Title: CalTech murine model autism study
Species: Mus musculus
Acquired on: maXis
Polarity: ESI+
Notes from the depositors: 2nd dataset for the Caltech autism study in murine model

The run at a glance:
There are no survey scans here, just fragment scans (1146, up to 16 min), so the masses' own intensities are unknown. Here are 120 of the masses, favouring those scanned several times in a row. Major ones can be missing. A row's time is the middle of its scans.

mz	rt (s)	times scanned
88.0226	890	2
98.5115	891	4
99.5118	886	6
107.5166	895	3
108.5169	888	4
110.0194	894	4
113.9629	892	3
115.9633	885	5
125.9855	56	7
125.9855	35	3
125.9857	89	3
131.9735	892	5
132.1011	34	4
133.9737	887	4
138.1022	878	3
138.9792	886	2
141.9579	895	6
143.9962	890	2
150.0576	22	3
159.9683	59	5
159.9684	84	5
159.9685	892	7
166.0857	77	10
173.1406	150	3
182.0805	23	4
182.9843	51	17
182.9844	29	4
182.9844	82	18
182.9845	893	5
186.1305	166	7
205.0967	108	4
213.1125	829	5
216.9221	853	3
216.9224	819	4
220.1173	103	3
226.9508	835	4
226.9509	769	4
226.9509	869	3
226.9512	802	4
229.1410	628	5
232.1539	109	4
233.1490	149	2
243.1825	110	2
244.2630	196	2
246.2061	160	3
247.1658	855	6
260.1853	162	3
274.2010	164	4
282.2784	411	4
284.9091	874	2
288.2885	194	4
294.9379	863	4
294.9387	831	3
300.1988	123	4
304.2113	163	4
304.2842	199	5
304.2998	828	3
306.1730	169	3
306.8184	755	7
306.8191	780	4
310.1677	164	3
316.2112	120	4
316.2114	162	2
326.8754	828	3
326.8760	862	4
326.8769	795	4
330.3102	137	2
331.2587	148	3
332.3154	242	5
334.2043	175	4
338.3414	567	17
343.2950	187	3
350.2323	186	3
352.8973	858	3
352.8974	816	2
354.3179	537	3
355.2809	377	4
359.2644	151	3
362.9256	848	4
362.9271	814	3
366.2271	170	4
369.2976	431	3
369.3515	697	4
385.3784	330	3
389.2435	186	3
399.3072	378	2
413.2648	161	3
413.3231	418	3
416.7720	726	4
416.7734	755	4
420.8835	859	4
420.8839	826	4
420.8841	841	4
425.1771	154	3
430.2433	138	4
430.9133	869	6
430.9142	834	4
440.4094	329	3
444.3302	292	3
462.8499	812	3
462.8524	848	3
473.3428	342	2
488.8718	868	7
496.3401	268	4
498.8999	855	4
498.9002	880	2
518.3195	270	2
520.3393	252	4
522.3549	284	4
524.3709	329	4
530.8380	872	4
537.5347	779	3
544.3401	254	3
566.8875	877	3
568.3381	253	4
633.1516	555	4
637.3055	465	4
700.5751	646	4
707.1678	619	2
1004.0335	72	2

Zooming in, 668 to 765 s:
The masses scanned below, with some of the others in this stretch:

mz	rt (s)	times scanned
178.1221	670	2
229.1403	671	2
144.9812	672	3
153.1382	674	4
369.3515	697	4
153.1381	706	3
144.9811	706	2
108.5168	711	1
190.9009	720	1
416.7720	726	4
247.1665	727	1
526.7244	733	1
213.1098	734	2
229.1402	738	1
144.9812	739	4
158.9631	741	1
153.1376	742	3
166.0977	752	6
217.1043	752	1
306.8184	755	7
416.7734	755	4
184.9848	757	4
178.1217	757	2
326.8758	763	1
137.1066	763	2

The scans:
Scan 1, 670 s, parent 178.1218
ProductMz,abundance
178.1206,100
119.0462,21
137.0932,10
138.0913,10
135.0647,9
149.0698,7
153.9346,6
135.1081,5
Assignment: The ion is C11H16NO+. This scan alone may not settle the call.

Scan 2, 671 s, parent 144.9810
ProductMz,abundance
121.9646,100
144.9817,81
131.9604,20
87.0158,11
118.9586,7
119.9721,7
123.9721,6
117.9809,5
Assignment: Reads as inorganic or metal-containing ion. (p = 0.80)

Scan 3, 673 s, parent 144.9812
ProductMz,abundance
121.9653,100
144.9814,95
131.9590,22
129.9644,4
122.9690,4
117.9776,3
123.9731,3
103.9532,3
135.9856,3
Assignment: Reads as inorganic or metal-containing ion. (p = 0.80)

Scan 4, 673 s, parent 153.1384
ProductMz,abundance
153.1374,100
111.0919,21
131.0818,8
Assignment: Neutral losses: C3H6 to 111.0919. Tentative composition C9H17N2+. This scan alone may not settle the call. (p = 0.65)

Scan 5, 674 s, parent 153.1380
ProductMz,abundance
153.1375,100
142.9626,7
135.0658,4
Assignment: Tentative composition C9H17N2+. This scan alone may not settle the call.

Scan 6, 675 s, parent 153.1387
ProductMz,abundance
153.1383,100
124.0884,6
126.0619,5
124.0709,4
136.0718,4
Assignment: Tentative composition C9H17N2+.

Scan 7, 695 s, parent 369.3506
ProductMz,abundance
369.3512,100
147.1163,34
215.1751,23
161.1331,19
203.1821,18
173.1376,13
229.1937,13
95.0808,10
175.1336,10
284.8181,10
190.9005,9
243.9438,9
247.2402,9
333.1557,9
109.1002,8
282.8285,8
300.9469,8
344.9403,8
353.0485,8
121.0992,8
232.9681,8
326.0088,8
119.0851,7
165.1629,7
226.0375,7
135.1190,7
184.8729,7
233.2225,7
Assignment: Tentative composition C27H45+.

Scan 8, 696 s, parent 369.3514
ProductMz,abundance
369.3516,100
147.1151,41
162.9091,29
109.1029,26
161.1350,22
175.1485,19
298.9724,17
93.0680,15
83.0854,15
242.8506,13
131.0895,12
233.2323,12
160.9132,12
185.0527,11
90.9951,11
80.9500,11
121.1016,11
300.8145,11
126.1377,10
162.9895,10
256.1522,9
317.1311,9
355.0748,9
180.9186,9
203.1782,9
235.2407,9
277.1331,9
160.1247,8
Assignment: The ion is C27H45+. This scan alone may not settle the call.

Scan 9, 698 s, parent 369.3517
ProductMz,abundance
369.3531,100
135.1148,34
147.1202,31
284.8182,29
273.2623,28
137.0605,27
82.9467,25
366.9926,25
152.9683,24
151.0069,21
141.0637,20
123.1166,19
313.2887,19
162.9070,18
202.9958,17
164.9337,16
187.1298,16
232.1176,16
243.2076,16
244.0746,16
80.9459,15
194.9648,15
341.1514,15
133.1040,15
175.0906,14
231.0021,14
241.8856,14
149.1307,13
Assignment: Neutral losses: C4H8 to 313.2887. Tentative composition C27H45+.

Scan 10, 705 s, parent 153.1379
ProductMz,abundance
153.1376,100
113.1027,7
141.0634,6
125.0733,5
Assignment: Tentative composition C9H17N2+.

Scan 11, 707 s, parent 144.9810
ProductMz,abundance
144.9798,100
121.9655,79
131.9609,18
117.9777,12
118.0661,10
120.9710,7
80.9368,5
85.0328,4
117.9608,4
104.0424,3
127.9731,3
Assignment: Reads as inorganic or metal-containing ion. (p = 0.80)

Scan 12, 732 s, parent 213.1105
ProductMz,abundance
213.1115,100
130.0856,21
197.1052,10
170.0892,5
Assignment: Tentative composition C10H14N4Na+. This scan alone may not settle the call.

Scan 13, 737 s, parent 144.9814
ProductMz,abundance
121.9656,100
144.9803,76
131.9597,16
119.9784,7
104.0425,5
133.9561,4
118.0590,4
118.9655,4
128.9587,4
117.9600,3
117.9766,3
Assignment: Reads as inorganic or metal-containing ion. This scan alone may not settle the call. (p = 0.73)

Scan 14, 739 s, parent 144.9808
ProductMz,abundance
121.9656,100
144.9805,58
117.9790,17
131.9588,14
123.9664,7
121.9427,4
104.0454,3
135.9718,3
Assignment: Reads as inorganic or metal-containing ion. (p = 0.80)

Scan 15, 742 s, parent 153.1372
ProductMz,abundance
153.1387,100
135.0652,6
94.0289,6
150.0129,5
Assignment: Tentative composition C9H17N2+. This scan alone may not settle the call.

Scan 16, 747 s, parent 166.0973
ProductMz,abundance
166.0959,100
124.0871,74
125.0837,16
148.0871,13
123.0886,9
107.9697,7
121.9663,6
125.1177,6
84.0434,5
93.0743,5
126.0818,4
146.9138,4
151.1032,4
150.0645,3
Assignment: Neutral losses: H2O to 148.0871, C2H2O to 124.0871. Tentative composition C8H12N3O+. This scan alone may not settle the call. (p = 0.78).
Structure candidates for C8H11N3O [M+H]+, most likely first:
N-(2,5-dimethylpyrimidin-4-yl)acetamide, CC(=O)Nc1nc(C)ncc1C (in silico): 0.06
CC(=O)Nc1cnc(C)nc1C (in silico): 0.03
CC(=O)Nc1nc(C)cnc1C (in silico): 0.03
other: 0.88

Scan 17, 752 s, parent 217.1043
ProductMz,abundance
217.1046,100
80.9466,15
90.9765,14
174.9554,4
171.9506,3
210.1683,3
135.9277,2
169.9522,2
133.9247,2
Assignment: Reads as inorganic or metal-containing ion. This scan alone may not settle the call. (p = 0.77)

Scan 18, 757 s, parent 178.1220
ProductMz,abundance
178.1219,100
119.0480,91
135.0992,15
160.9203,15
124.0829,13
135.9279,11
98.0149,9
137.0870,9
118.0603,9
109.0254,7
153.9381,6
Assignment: Neutral losses: C3H9N to 119.0480. Tentative composition C11H16NO+. (p = 0.73)

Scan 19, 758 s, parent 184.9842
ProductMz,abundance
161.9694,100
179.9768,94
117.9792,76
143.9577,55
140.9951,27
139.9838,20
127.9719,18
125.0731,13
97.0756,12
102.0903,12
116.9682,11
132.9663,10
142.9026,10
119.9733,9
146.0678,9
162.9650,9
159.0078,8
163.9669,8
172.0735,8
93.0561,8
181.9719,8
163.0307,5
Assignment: Reads as inorganic or metal-containing ion. (p = 0.80)

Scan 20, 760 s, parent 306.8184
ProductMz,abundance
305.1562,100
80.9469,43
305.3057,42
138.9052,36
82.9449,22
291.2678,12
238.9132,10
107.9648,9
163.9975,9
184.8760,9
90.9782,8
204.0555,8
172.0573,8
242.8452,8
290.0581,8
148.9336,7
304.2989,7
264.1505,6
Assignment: Reads as inorganic or metal-containing ion. This scan alone may not settle the call. (p = 0.78)

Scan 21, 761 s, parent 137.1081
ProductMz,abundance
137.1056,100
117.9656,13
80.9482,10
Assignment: Tentative composition C8H13N2+. This scan alone may not settle the call.

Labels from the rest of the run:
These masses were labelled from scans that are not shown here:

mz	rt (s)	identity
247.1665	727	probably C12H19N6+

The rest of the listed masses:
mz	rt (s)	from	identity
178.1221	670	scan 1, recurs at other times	probably C11H16NO+ (perhaps background, or a peak's tail)
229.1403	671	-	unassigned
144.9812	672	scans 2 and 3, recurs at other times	probably an inorganic or metal-containing ion (perhaps background, or a peak's tail)
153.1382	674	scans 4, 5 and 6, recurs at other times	tentatively C9H17N2+ (perhaps background, or a peak's tail)
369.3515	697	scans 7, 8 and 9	tentatively C27H45+
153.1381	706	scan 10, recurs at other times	tentatively C9H17N2+ (perhaps background, or a peak's tail)
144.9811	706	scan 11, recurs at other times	probably an inorganic or metal-containing ion (perhaps background, or a peak's tail)
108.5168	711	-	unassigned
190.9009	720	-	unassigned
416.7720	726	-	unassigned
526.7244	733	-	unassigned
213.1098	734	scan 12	tentatively C10H14N4Na+
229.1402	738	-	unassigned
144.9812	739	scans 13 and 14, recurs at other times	probably an inorganic or metal-containing ion (perhaps background, or a peak's tail)
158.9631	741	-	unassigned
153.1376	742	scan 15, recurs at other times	tentatively C9H17N2+ (perhaps background, or a peak's tail)
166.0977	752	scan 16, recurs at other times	tentatively C8H12N3O+ (perhaps background, or a peak's tail)
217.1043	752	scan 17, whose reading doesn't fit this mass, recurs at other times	unassigned (perhaps background, or a peak's tail)
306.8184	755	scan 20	probably an inorganic or metal-containing ion
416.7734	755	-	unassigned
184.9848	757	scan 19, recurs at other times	probably an inorganic or metal-containing ion (perhaps background, or a peak's tail)
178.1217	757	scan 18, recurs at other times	tentatively C11H16NO+ (perhaps background, or a peak's tail)
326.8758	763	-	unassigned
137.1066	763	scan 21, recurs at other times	tentatively C8H13N2+ (perhaps background, or a peak's tail)